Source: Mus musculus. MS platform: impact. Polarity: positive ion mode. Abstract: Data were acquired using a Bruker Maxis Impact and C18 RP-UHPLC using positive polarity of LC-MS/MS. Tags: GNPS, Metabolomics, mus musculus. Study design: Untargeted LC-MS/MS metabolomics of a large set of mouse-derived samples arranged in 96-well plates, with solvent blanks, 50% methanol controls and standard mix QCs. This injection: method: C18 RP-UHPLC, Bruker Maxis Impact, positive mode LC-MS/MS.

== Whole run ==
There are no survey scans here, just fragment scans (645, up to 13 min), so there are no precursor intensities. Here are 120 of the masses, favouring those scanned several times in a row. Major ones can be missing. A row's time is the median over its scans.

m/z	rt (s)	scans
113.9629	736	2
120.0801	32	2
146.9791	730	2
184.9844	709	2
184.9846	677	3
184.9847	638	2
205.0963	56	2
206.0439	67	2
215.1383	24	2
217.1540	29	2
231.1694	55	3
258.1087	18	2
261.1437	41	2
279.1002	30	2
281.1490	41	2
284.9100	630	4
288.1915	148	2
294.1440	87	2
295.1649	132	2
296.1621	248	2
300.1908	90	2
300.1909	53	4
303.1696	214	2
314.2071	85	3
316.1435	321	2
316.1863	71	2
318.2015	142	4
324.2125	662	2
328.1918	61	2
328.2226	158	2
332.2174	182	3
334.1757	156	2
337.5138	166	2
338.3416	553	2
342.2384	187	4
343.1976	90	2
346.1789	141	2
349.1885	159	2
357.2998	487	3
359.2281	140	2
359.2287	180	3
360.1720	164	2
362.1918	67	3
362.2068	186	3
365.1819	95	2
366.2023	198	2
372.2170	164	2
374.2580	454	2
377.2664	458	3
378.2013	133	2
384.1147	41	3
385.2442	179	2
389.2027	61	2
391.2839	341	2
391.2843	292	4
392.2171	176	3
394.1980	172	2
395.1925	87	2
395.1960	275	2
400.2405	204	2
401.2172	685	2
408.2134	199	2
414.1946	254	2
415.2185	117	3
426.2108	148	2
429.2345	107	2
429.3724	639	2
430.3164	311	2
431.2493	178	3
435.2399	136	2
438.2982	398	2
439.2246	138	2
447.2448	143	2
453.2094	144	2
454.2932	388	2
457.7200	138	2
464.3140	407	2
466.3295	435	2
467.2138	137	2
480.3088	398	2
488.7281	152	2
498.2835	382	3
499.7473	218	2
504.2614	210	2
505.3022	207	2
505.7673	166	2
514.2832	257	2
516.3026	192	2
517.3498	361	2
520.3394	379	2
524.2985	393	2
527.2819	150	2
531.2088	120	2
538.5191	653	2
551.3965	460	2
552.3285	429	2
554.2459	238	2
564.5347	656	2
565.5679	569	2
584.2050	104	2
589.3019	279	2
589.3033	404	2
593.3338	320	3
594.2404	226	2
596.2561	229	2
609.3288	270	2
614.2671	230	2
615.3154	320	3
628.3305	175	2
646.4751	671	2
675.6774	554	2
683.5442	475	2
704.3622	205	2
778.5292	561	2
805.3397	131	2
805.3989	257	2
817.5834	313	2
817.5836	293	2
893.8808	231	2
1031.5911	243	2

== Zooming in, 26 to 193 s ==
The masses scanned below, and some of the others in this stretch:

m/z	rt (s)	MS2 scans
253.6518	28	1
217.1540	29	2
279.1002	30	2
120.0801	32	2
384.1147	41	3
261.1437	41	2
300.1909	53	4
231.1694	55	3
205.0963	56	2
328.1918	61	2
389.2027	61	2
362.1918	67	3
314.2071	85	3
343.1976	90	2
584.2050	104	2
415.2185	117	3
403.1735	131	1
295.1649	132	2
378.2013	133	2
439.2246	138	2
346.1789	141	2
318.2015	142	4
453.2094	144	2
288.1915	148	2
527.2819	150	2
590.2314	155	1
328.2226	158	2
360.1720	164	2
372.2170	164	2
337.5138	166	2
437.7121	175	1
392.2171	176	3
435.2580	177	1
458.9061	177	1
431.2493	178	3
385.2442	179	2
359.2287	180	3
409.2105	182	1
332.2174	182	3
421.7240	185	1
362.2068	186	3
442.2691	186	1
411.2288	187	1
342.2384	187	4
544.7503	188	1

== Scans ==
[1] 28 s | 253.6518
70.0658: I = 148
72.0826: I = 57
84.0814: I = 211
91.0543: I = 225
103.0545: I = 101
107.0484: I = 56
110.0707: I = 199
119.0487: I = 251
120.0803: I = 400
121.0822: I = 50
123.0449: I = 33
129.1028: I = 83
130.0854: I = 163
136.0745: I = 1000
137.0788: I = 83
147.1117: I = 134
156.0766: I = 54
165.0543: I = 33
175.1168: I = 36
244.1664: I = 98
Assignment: No confident match or formula.

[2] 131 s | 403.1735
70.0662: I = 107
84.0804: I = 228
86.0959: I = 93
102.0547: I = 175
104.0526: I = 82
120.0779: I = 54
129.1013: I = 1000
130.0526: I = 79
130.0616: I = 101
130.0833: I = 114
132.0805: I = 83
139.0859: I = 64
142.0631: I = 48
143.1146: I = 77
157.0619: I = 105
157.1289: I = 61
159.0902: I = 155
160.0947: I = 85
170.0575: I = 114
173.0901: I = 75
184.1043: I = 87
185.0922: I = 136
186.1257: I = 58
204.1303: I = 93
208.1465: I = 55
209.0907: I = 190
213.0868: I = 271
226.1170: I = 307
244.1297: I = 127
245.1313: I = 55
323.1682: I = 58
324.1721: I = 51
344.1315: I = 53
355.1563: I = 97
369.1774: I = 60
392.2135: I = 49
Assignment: Low-mass fragments fit 159.0902 C10H11N2+, 132.0805 C9H10N+, 102.0547 C4H8NO2+, 86.0959 C5H12N+, 84.0804 C5H10N+. Commonly read as 159.0902 (tryptophan immonium), 84.0804 (lysine or pipecolate immonium), though other structures fit.

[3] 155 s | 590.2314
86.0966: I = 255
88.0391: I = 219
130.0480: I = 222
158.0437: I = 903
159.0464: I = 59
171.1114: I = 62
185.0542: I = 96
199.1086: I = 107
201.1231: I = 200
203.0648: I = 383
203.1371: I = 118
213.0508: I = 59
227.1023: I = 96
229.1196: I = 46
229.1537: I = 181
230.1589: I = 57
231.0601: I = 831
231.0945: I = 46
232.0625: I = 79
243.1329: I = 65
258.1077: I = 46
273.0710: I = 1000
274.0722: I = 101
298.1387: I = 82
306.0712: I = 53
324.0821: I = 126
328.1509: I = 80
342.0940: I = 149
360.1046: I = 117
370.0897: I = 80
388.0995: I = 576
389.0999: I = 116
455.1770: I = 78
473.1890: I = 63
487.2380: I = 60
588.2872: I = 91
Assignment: Low-mass fragments fit 88.0391 C3H6NO2+, 86.0966 C5H12N+. Commonly read as 86.0966 (leucine or isoleucine immonium), though other structures fit.

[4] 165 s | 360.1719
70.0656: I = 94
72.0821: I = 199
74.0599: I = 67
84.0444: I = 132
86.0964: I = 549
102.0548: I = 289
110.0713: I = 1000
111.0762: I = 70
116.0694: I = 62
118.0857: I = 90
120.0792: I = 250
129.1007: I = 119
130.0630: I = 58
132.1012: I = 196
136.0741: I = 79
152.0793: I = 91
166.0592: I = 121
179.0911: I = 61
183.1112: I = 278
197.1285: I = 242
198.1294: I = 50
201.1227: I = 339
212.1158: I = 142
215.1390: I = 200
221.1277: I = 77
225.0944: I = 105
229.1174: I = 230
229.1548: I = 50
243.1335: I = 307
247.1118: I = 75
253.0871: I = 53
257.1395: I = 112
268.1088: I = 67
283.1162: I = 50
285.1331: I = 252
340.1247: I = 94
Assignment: Low-mass fragments fit 118.0857 C5H12NO2+, 116.0694 C5H10NO2+, 102.0548 C4H8NO2+, 86.0964 C5H12N+, 84.0444 C4H6NO+, 74.0599 C3H8NO+, 70.0656 C4H8N+. Commonly read as 86.0964 (leucine or isoleucine immonium), though other structures fit.

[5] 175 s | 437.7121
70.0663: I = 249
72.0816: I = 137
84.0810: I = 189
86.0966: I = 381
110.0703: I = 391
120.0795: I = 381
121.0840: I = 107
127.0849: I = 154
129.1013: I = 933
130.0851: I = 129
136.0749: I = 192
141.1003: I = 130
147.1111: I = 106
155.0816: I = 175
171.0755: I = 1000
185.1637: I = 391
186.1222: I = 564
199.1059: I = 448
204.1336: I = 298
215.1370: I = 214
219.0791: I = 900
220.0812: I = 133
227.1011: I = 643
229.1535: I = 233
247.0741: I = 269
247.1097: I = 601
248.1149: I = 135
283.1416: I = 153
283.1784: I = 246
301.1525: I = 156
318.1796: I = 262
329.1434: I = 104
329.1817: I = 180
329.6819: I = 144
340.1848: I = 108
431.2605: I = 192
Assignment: Low-mass fragments fit 171.0755 C7H11N2O3+, 110.0703 C5H8N3+, 86.0966 C5H12N+, 84.0810 C5H10N+. Commonly read as 110.0703 (histidine immonium), 86.0966 (leucine or isoleucine immonium), 84.0810 (lysine or pipecolate immonium), though other structures fit.

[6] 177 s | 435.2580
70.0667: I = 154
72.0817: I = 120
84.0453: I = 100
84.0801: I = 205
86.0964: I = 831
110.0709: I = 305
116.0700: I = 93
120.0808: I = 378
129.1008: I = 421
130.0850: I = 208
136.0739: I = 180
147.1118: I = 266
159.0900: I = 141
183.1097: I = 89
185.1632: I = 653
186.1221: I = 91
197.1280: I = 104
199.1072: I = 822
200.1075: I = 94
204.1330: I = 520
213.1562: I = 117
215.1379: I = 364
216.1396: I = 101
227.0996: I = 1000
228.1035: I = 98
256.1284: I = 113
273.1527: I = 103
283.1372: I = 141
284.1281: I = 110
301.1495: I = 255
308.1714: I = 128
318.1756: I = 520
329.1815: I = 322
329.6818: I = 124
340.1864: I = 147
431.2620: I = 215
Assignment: Low-mass fragments fit 147.1118 C6H15N2O2+, 116.0700 C5H10NO2+, 86.0964 C5H12N+, 84.0801 C5H10N+. Commonly read as 86.0964 (leucine or isoleucine immonium), 84.0801 (lysine or pipecolate immonium), though other structures fit.

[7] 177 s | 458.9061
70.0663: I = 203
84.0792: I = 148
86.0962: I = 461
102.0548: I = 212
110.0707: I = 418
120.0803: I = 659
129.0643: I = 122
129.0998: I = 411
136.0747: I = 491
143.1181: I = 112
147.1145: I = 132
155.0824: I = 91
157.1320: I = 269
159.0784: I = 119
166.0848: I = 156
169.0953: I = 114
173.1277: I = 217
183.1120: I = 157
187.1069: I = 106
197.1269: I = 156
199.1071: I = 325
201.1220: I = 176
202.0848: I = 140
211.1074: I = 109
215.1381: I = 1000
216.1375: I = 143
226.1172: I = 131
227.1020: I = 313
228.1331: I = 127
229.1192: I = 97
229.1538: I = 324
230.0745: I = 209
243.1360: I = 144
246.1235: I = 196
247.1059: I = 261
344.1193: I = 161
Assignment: Low-mass fragments fit 143.1181 C7H15N2O+, 129.0643 C5H9N2O2+, 102.0548 C4H8NO2+, 86.0962 C5H12N+. Commonly read as 86.0962 (leucine or isoleucine immonium), though other structures fit.

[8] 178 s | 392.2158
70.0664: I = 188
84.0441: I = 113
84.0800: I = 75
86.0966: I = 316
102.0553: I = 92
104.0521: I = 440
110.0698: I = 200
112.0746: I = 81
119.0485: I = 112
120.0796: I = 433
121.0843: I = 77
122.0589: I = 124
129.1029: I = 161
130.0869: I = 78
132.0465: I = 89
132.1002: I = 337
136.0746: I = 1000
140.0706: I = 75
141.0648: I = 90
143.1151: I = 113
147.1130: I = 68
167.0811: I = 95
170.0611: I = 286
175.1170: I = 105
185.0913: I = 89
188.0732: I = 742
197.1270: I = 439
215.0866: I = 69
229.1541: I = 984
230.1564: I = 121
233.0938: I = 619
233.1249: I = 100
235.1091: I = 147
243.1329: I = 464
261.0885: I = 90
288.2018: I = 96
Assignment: Best ion formula, uncertain: C20H30N3O5+. A better scan would help confirm this.
Structure candidates for C20H29N3O5 [M+H]+, most likely first: Ile-Pro-Tyr, CCC(C)C(N)C(=O)N1CCCC1C(=O)NC(Cc1ccc(O)cc1)C(=O)O: 7%; Leu-Pro-Tyr, CC(C)CC(N)C(=O)N1CCCC1C(=O)NC(Cc1ccc(O)cc1)C(=O)O: 3%; not listed: 90%
Peak assignments: 84.0441 C4H6NO+; 84.0800 C5H10N+; 86.0966 C5H12N+; 102.0553 C4H8NO2+; 110.0698 C5H8N3+; 112.0746 C6H10NO+; 119.0485 C8H7O+; 122.0589 C7H8NO+; 136.0746 C8H10NO+; 140.0706 C7H10NO2+; 141.0648 C6H9N2O2+; 147.1130 C6H15N2O2+; 167.0811 C8H11N2O2+; 185.0913 C8H13N2O3+; 197.1270 C10H17N2O2+ loss of C10H13NO3; 229.1541 C11H21N2O3+ loss of C9H9NO2; 233.0938 C17H13O+; 243.1329 C11H19N2O4+ loss of C9H11NO

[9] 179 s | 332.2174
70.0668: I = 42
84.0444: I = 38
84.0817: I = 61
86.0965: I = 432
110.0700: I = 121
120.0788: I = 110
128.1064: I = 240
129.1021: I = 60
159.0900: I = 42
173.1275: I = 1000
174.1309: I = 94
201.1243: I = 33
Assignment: Ion C15H30N3O5+, likely [M+H]+ of C15H29N3O5; structure open. Likely class: Carboxylic acids and derivatives.
Structure candidates for C15H29N3O5 [M+H]+, most likely first: Ser-Ile-Ile, CCC(C)C(NC(=O)C(NC(=O)C(N)CO)C(C)CC)C(=O)O: 16%; Ser-Ile-Leu, CCC(C)C(NC(=O)C(N)CO)C(=O)NC(CC(C)C)C(=O)O: 10%; Ser-Leu-Leu, CC(C)CC(NC(=O)C(CC(C)C)NC(=O)C(N)CO)C(=O)O: 4%; Ser-Leu-Ile, CCC(C)C(NC(=O)C(CC(C)C)NC(=O)C(N)CO)C(=O)O: 4%; not listed: 66%
Peak assignments: 86.0965 C5H12N+; 110.0700 C5H8N3+; 128.1064 C7H14NO+; 129.1021 C6H13N2O+; 159.0900 C10H11N2+; 173.1275 C8H17N2O2+ loss of C7H13NO3

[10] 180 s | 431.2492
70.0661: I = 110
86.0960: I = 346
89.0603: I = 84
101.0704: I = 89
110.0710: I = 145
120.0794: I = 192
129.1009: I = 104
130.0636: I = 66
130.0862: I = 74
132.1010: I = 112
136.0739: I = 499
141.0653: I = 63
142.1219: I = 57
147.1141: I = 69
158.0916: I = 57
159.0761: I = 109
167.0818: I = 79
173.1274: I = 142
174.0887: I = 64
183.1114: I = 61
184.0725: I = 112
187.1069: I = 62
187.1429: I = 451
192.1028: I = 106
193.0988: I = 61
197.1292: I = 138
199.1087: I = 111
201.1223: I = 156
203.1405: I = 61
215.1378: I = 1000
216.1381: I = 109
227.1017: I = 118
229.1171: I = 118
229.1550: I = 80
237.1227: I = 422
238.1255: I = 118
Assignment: Ion C19H35N4O7+, likely [M+H]+ of C19H34N4O7; structure open. A better scan would help confirm this.
Peak assignments: 86.0960 C5H12N+; 89.0603 C4H9O2+; 101.0704 C4H9N2O+; 110.0710 C5H8N3+; 129.1009 C6H13N2O+; 130.0636 C9H8N+; 130.0862 C6H12NO2+; 132.1010 C6H14NO2+; 136.0739 C6H8N4+•; 141.0653 C6H9N2O2+; 142.1219 C8H16NO+; 158.0916 C6H12N3O2+; 159.0761 C6H11N2O3+; 173.1274 C8H17N2O2+; 183.1114 C9H15N2O2+; 187.1069 C8H15N2O3+; 187.1429 C9H19N2O2+; 199.1087 C12H13N3+•; 201.1223 C9H17N2O3+; 215.1378 C10H19N2O3+; 216.1381 C14H18NO+; 227.1017 C10H15N2O4+; 229.1171 C10H17N2O4+; 237.1227 C12H17N2O3+ loss of C7H18N2O4

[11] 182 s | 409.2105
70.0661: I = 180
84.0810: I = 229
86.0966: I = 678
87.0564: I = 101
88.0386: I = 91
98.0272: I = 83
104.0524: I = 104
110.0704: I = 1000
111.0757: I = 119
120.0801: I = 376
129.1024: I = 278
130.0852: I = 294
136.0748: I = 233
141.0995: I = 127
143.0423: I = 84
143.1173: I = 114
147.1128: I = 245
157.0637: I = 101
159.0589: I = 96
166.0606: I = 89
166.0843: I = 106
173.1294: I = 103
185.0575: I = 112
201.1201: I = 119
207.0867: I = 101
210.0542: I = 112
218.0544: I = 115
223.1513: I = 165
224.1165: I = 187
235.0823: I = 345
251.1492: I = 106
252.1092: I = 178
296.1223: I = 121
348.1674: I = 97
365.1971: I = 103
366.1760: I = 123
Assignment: Low-mass fragments fit 143.1173 C7H15N2O+, 129.1024 C6H13N2O+, 110.0704 C5H8N3+, 88.0386 C3H6NO2+, 86.0966 C5H12N+, 84.0810 C5H10N+. Commonly read as 110.0704 (histidine immonium), 86.0966 (leucine or isoleucine immonium), 84.0810 (lysine or pipecolate immonium), though other structures fit.

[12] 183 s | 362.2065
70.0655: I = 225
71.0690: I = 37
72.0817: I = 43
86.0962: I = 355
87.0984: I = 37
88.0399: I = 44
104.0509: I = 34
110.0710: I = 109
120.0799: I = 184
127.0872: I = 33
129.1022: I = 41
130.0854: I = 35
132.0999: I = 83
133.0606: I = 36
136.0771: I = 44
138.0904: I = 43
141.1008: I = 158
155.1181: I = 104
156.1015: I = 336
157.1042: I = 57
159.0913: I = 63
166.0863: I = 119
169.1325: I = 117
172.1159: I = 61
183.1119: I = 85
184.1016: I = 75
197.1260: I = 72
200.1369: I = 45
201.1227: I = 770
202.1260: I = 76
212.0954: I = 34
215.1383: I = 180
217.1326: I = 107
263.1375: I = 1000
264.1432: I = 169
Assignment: Best ion formula, uncertain: C19H28N3O4+.
Structure candidates for C19H27N3O4 [M+H]+, most likely first: Val-Pro-Phe, CC(C)C(N)C(=O)N1CCCC1C(=O)NC(Cc1ccccc1)C(=O)O: 12%; not listed: 88%
Peak assignments: 70.0655 C4H8N+; 86.0962 C5H12N+; 110.0710 C5H8N3+; 129.1022 C6H13N2O+; 138.0904 C8H12NO+; 141.1008 C7H13N2O+; 155.1181 C8H15N2O+; 156.1015 C8H14NO2+; 159.0913 C10H11N2+; 166.0863 C9H12NO2+ loss of C10H16N2O2; 169.1325 C9H17N2O+ loss of C10H11NO3; 183.1119 C9H15N2O2+ loss of C10H13NO2; 201.1227 C9H17N2O3+ loss of C10H11NO; 215.1383 C10H19N2O3+ loss of C9H9NO; 217.1326 C13H17N2O+ loss of C6H11NO3; 263.1375 C14H19N2O3+ loss of C5H9NO

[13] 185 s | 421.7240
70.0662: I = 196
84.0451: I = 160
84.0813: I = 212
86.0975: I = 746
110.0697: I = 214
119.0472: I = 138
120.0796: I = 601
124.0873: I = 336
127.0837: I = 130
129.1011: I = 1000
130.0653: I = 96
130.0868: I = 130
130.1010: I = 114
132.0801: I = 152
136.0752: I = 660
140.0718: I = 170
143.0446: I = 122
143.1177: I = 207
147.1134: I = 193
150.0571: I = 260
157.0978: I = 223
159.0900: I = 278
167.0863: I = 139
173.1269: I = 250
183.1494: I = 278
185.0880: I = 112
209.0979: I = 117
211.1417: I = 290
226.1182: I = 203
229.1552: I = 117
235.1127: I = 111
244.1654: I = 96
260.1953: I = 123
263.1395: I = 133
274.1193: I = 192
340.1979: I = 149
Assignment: Low-mass fragments fit 159.0900 C10H11N2+, 143.1177 C7H15N2O+, 143.0446 C5H7N2O3+, 136.0752 C8H10NO+, 132.0801 C9H10N+, 130.0653 C9H8N+. Commonly read as 159.0900 (tryptophan immonium), 136.0752 (tyrosine immonium), though other structures fit.

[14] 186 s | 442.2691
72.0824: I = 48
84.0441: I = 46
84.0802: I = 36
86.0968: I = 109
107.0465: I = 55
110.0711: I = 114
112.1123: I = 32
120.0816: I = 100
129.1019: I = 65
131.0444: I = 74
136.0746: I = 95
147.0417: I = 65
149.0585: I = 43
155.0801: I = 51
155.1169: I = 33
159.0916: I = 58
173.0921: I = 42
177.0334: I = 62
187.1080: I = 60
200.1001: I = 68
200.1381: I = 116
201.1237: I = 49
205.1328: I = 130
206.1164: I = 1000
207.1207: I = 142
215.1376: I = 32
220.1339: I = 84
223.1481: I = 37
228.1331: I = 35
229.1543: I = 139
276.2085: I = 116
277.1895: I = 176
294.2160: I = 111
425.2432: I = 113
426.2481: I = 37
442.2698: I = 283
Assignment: Ion C25H36N3O4+, likely [M+H]+ of C25H35N3O4; structure open. Likely class: Phenols.
Structure candidates for C25H35N3O4 [M+H]+, most likely first: NCCCCN(CCCNC(=O)CCc1ccc(O)cc1)C(=O)CCc1ccc(O)cc1 (in silico): 13%; O=C(CCc1ccc(O)cc1)NCCCCNCCCNC(=O)CCc1ccc(O)cc1 (in silico): 5%; not listed: 82%
Peak assignments: 84.0441 C4H6NO+; 86.0968 C5H12N+; 110.0711 C5H8N3+; 129.1019 C6H13N2O+; 131.0444 C4H7N2O3+; 136.0746 C8H10NO+; 149.0585 C9H9O2+; 155.0801 C7H11N2O2+; 159.0916 C10H11N2+; 173.0921 C7H13N2O3+; 200.1381 C9H18N3O2+; 205.1328 C12H17N2O+; 206.1164 C12H16NO2+; 229.1543 C11H21N2O3+; 276.2085 C18H28O2+•; 277.1895 C16H25N2O2+ loss of C9H11NO2; 294.2160 C16H28N3O2+ loss of C9H8O2; 425.2432 C25H33N2O4+ loss of NH3; 442.2698 C25H36N3O4+ precursor

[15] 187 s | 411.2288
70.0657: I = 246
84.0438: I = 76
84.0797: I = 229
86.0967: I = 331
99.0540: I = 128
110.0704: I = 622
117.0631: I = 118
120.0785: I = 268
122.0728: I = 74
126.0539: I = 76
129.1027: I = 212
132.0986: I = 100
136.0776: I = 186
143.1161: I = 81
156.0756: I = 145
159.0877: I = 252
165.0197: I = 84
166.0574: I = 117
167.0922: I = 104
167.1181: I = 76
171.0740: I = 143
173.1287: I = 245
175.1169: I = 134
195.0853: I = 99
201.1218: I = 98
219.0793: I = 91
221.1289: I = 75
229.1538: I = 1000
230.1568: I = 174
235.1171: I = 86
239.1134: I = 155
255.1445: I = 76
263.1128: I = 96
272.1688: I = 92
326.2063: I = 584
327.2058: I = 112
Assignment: Low-mass fragments fit 156.0756 C6H10N3O2+, 110.0704 C5H8N3+, 99.0540 C4H7N2O+, 86.0967 C5H12N+, 84.0797 C5H10N+, 84.0438 C4H6NO+, 70.0657 C4H8N+. Commonly read as 110.0704 (histidine immonium), 86.0967 (leucine or isoleucine immonium), 84.0797 (lysine or pipecolate immonium), though other structures fit.

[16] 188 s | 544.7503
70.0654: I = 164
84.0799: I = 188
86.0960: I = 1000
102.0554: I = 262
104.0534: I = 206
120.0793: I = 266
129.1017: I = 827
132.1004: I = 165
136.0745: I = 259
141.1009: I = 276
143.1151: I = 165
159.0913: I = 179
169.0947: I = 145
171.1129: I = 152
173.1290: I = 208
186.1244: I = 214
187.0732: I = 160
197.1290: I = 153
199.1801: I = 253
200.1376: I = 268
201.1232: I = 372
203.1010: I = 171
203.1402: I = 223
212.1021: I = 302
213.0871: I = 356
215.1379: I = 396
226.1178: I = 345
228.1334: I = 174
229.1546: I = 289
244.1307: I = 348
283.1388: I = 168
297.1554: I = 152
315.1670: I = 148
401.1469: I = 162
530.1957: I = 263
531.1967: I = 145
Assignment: Low-mass fragments fit 159.0913 C10H11N2+, 102.0554 C4H8NO2+, 86.0960 C5H12N+, 84.0799 C5H10N+, 70.0654 C4H8N+. Commonly read as 159.0913 (tryptophan immonium), 86.0960 (leucine or isoleucine immonium), 84.0799 (lysine or pipecolate immonium), though other structures fit.

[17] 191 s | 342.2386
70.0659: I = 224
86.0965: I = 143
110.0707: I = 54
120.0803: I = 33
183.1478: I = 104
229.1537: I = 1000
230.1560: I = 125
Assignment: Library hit: diprotin A; C17H31N3O4; [M+H]+; CCC(C)C(N)C(=O)N1CCCC1C(=O)NC(C(=O)O)C(C)CC. Regioisomers cannot be ruled out by MS2.
Peak assignments: 86.0965 C5H12N+; 183.1478 C10H19N2O+ loss of C7H13NO3; 229.1537 C11H21N2O3+ loss of C6H11NO

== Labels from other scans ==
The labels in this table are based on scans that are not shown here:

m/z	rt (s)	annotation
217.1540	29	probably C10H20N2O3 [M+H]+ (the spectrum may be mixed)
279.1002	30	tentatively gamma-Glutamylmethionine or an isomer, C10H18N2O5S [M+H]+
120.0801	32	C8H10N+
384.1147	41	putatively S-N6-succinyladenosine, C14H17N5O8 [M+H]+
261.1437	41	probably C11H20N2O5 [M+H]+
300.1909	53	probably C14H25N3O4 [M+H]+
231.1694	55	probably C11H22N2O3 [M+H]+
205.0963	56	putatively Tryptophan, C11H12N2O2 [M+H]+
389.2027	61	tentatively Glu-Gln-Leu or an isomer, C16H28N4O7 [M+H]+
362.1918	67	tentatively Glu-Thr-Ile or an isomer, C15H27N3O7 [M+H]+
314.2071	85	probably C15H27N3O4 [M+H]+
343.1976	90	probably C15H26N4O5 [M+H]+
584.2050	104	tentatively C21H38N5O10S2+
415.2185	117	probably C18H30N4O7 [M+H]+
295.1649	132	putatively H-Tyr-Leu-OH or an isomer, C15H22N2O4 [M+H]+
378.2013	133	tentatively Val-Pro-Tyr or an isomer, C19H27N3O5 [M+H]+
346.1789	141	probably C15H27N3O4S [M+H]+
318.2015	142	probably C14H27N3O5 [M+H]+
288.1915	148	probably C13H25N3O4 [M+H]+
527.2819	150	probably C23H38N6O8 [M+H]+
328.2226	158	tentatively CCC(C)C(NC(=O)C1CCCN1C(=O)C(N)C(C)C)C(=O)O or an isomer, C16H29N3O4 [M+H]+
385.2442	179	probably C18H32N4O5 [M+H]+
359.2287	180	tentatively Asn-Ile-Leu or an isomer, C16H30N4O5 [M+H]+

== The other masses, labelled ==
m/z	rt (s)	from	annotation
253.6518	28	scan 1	unassigned
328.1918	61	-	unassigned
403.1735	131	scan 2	unassigned
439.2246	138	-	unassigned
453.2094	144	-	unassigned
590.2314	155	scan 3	unassigned
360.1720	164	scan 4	unassigned
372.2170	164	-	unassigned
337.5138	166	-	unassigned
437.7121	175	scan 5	unassigned
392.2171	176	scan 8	tentatively C20H30N3O5+
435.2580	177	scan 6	unassigned
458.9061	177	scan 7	unassigned
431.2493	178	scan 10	probably C19H34N4O7 [M+H]+
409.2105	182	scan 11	unassigned
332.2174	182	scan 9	probably C15H29N3O5 [M+H]+
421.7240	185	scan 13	unassigned
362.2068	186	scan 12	tentatively C19H28N3O4+
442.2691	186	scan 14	probably C25H35N3O4 [M+H]+
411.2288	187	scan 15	unassigned
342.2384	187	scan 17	putatively diprotin A or an isomer, C17H31N3O4 [M+H]+
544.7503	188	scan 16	unassigned